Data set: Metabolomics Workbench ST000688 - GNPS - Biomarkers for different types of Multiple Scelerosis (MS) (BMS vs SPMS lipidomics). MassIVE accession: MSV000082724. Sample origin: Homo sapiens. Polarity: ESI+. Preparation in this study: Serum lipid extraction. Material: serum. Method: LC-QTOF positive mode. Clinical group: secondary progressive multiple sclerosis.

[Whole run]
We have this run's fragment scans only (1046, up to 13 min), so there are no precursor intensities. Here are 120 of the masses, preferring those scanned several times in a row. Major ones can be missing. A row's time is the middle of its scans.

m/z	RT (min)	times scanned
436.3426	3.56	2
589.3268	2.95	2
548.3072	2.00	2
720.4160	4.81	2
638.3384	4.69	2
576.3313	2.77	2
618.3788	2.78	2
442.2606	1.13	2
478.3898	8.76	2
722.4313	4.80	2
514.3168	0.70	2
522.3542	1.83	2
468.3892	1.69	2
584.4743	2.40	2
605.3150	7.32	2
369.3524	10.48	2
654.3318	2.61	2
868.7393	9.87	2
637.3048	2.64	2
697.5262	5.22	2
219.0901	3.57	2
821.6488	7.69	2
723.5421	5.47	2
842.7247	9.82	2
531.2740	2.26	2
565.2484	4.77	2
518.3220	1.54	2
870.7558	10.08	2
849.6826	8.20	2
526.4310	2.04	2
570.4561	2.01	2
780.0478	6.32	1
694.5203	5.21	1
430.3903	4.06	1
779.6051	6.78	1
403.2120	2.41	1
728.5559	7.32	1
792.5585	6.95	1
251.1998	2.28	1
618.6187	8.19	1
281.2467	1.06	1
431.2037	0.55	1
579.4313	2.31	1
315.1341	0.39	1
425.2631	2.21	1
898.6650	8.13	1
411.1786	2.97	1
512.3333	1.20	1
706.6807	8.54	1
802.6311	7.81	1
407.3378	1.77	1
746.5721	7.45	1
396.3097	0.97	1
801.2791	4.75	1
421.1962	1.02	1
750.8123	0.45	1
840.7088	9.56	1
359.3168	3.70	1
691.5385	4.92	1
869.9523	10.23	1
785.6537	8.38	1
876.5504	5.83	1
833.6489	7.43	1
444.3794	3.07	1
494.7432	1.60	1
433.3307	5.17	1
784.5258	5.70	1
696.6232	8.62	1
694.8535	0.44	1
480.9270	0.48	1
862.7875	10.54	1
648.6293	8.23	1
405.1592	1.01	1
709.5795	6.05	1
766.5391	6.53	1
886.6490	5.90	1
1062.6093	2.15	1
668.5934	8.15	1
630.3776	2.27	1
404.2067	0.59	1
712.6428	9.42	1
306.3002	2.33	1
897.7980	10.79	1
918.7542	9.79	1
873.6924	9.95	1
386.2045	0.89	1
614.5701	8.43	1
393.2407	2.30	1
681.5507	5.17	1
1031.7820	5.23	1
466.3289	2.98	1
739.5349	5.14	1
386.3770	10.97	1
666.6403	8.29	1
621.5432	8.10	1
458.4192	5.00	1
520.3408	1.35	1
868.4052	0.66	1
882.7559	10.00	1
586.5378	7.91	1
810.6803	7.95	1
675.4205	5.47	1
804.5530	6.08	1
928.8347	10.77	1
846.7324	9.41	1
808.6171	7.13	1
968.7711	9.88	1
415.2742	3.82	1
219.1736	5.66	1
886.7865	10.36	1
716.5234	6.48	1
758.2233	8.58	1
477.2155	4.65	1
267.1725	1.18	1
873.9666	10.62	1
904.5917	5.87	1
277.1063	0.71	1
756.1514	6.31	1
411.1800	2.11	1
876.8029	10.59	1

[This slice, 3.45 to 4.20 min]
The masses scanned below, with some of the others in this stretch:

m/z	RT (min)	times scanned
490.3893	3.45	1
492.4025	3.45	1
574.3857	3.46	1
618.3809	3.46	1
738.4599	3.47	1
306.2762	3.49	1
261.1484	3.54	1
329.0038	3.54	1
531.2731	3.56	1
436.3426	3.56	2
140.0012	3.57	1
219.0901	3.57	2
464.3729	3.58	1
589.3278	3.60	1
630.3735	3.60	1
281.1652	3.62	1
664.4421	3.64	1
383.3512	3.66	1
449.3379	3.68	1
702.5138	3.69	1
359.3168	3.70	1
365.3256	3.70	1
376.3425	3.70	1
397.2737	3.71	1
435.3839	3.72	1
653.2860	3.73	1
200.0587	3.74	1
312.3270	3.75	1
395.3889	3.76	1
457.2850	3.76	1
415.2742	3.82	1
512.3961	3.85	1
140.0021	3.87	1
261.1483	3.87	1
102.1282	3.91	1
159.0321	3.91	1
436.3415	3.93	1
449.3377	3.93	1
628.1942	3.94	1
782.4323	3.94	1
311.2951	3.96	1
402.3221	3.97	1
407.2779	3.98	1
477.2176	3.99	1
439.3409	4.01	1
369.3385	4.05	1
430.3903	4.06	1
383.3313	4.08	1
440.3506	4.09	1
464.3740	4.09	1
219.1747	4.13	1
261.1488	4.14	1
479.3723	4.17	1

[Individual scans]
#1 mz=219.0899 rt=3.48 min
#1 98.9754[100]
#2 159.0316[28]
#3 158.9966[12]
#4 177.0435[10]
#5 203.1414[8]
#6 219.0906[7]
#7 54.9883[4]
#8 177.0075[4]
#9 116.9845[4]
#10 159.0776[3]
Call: Reads as metal adduct ion.

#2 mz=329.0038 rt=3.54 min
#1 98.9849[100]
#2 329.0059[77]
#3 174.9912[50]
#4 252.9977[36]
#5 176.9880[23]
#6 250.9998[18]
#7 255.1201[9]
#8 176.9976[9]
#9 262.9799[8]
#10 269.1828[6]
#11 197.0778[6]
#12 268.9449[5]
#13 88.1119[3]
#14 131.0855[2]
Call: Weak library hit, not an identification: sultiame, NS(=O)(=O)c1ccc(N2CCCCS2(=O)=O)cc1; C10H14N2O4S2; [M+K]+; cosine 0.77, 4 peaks.

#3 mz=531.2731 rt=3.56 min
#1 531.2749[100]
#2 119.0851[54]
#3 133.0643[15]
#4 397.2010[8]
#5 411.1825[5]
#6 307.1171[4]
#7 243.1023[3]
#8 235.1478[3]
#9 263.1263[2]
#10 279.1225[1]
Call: Candidate ion formulas, none certain: C33H39O6+ 0.37.

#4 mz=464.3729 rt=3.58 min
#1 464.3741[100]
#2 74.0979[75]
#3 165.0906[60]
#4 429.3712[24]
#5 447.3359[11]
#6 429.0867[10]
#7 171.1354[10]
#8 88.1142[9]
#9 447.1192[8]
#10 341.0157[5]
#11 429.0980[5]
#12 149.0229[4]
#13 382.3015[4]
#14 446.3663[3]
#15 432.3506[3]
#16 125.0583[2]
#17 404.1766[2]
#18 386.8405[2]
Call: Best ion formula, uncertain: C28H50NO4+. This scan alone may not settle the call.

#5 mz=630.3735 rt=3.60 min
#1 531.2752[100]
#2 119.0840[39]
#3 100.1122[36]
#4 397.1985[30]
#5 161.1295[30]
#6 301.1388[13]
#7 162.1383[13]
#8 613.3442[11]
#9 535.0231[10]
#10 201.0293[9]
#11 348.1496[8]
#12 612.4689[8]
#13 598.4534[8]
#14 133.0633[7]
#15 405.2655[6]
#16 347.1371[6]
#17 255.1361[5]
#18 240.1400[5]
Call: Losses from the precursor: NH3 to 613.3442. Low-mass fragments fit 100.1122 C6H14N+.

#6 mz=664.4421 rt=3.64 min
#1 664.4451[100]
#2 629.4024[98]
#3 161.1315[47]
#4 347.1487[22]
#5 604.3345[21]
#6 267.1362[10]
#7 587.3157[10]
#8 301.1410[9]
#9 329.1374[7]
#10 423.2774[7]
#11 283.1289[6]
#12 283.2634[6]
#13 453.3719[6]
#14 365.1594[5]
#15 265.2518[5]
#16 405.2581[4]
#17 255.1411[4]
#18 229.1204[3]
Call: Losses from the precursor: H2O + NH3 to 629.4024. Best ion formula, uncertain: C37H62NO9+.

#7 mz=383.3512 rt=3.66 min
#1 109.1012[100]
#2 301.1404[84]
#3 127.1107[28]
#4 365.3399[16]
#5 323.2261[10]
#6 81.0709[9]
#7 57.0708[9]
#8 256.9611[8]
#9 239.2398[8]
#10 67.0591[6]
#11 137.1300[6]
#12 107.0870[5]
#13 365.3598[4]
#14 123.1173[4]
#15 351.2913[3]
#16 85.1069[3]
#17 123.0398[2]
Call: Losses from the precursor: H2O to 365.3399. Best ion formula, uncertain: C24H47O3+.
Chance of each structure for C24H46O3 [M+H]+: CCC=CCC(O)CCOC(=O)CCCCCCCCCCCCCCC (in silico), p=0.04; 4-(oxolan-2-yl)butan-2-yl hexadecanoate, CCCCCCCCCCCCCCCC(=O)OC(C)CCC1CCCO1, p=0.04; CCCCCCCCCCCCCCCC(=O)OC1CCC(C)OC1(C)C (in silico), p=0.03; other, p=0.89

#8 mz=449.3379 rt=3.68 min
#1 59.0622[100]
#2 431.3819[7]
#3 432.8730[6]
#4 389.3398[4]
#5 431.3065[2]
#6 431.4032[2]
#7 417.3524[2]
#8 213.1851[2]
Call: Best ion formula, uncertain: C26H45N2O4+. This scan alone may not settle the call.

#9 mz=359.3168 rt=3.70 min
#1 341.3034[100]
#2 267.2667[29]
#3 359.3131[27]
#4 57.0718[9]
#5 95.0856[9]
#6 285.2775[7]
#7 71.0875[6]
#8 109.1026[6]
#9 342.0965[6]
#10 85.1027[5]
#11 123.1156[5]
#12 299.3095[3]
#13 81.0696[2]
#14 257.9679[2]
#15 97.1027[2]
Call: Likely the lipid MG 18:0 (C21H42O4, [M+H]+). This scan alone may not settle the call.

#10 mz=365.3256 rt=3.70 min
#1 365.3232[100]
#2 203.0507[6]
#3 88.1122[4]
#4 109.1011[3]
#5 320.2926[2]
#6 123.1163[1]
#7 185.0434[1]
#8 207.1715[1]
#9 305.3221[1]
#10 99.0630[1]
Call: Low-mass fragments fit 109.1011 C8H13+, 88.1122 C5H14N+.

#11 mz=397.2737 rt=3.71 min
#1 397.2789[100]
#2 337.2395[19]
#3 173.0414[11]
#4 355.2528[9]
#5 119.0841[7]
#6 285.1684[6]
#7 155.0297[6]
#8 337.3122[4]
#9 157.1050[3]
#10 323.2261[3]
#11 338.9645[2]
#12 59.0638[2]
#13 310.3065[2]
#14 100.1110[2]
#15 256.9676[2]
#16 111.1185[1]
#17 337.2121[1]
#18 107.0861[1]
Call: Appears at about the same time as scan 9, and together they fit one molecule, C21H42O4, as [M+H]+ there and [M+K]+ here. From this scan alone: Low-mass fragments fit 107.0861 C8H11+, 100.1110 C6H14N+.

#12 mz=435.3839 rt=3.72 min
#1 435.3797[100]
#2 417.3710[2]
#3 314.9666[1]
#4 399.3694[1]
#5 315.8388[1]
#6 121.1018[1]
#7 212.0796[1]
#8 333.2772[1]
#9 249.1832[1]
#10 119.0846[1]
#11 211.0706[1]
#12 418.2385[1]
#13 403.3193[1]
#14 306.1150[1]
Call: Losses from the precursor: H2O to 417.3710. Best ion formula, uncertain: C28H51O3+.

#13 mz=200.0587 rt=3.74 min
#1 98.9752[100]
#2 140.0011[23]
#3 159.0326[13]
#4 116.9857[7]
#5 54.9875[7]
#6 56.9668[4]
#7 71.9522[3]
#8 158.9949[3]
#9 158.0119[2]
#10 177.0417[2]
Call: Reads as calcium adduct ion (CaC7H14NO3+).

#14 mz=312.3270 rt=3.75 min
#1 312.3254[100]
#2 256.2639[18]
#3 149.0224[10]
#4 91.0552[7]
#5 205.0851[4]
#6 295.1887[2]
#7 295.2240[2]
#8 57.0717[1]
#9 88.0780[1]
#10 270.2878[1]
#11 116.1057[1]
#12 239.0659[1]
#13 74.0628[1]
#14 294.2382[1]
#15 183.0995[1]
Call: Losses from the precursor: C4H8 to 256.2639. Best ion formula, uncertain: C20H42NO+.

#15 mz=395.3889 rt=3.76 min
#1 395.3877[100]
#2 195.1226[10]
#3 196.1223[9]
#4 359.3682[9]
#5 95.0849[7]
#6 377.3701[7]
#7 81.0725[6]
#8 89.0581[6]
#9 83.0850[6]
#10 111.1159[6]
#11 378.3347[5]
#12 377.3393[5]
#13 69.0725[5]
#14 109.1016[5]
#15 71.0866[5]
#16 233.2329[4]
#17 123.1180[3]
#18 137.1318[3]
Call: Losses from the precursor: 2 H2O to 359.3682. Best ion formula, uncertain: C26H51O2+.

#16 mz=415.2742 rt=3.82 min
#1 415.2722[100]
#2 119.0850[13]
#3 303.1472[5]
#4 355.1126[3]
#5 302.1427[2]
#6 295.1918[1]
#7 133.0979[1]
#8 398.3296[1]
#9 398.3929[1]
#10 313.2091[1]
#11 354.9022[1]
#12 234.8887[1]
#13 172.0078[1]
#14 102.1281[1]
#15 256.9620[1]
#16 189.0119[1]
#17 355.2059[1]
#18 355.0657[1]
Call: Low-mass fragments fit 102.1281 C6H16N+.

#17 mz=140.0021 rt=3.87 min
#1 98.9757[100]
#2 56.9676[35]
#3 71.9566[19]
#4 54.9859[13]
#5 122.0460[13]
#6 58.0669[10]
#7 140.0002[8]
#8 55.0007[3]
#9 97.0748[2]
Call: Reads as inorganic or metal-containing ion.

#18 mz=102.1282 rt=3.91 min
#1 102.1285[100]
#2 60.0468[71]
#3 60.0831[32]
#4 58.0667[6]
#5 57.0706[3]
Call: Best ion formula, uncertain: C6H16N+.

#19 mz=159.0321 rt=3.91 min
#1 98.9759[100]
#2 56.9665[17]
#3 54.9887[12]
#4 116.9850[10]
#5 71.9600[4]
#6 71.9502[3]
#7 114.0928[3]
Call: Reads as inorganic or metal-containing ion.

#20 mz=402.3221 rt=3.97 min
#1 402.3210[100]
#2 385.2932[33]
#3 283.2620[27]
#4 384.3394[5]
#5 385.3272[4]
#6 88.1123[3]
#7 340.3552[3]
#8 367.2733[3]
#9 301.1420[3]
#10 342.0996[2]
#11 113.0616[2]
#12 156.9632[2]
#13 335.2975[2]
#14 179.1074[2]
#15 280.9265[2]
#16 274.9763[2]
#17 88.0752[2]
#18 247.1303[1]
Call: Losses from the precursor: NH3 to 385.2932. Best ion formula, uncertain: C22H44NO5+.

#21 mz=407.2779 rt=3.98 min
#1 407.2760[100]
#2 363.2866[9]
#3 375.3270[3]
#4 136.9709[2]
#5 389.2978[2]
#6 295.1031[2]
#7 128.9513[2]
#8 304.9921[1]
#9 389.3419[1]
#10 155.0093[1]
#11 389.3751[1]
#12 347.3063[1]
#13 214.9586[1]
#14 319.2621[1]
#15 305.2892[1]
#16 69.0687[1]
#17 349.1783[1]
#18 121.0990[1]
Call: Losses from the precursor: CO2 to 363.2866. Best ion formula, uncertain: C22H40NaO5+. This scan alone may not settle the call.

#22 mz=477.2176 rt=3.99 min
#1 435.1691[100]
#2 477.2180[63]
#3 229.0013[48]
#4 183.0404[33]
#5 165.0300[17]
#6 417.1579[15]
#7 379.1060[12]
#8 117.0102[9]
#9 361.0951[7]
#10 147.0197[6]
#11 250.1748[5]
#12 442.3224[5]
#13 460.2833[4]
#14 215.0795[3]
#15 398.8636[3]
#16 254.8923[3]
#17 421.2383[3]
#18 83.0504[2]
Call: Losses from the precursor: C3H6 to 435.1691. Best ion formula, uncertain: C22H39O7P2+.

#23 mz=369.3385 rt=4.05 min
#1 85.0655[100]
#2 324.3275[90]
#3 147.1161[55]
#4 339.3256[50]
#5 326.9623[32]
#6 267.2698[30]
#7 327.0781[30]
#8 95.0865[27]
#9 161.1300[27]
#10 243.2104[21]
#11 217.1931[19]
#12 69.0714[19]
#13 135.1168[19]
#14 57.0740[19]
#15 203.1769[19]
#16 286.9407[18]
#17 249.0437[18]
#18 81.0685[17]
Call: Low-mass fragments fit 135.1168 C10H15+, 95.0865 C7H11+, 85.0655 C5H9O+.

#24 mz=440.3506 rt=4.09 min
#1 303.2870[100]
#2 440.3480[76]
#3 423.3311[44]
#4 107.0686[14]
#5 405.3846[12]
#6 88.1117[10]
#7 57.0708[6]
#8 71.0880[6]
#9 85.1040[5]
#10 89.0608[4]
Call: Low-mass fragments fit 88.1117 C5H14N+, 57.0708 C4H9+.

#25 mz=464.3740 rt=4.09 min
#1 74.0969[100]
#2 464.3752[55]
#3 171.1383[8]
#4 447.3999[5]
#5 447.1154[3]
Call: Best ion formula, uncertain: C28H50NO4+.

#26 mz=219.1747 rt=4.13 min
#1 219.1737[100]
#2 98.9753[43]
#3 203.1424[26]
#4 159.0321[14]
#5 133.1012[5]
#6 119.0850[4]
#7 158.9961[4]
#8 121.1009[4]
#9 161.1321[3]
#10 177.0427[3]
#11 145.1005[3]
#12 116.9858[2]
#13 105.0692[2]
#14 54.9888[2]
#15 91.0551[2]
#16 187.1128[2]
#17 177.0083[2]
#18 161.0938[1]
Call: Ion formula C15H23O+; adduct and structure open.

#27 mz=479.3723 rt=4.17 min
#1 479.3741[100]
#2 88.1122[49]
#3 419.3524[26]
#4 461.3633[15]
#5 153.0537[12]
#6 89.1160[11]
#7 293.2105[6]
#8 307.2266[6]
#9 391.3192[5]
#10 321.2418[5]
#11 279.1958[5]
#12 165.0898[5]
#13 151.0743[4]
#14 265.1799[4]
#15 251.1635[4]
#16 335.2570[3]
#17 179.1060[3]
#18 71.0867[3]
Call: Losses from the precursor: H2O to 461.3633, C2H4O2 to 419.3524. Best ion formula, uncertain: C29H51O5+. The call may need more than this one scan.

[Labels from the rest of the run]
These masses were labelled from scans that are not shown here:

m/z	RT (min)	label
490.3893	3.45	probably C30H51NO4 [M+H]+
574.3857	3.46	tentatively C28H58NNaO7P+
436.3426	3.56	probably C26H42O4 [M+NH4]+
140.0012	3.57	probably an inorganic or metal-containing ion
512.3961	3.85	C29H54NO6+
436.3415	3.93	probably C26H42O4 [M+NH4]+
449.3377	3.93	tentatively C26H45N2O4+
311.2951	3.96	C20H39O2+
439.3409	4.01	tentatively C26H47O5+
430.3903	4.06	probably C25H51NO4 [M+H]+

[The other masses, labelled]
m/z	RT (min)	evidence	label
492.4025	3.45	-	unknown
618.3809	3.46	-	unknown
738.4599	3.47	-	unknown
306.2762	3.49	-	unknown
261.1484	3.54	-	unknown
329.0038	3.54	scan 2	unknown
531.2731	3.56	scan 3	unknown
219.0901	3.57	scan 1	probably a metal adduct ion
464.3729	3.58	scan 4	tentatively C28H50NO4+
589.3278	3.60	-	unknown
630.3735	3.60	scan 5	unknown
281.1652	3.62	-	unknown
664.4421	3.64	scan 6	tentatively C37H62NO9+
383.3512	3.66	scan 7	tentatively C24H47O3+
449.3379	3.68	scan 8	tentatively C26H45N2O4+
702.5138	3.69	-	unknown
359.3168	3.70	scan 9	likely MG 18:0, C21H42O4 [M+H]+
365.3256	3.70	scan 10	unknown
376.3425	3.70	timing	probably [M+NH4]+ of the molecule that gives 359.3168 (likely MG 18:0)
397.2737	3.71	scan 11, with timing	probably [M+K]+ of the molecule that gives 359.3168 (likely MG 18:0)
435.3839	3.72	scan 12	tentatively C28H51O3+
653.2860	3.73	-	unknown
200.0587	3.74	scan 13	probably a calcium adduct ion
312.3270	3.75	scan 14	tentatively C20H42NO+
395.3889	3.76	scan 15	tentatively C26H51O2+
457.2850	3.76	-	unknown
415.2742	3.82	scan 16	unknown
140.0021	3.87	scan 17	probably an inorganic or metal-containing ion
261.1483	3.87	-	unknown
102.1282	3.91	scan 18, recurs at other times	tentatively C6H16N+ (perhaps background, or a peak's tail)
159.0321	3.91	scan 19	probably an inorganic or metal-containing ion
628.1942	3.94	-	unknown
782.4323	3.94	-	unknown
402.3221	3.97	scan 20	tentatively C22H44NO5+
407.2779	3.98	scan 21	tentatively C22H40NaO5+
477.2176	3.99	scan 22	tentatively C22H39O7P2+
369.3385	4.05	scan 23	unknown
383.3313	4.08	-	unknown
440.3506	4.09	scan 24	unknown
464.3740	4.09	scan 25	tentatively C28H50NO4+
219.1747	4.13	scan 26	probably C15H23O+
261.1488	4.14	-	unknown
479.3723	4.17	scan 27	tentatively C29H51O5+

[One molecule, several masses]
- At 3.70 min, 3 masses probably come from one molecule, likely MG 18:0 (C21H42O4): 359.3168 [M+H]+, 376.3425 [M+NH4]+ and 397.2737 [M+K]+.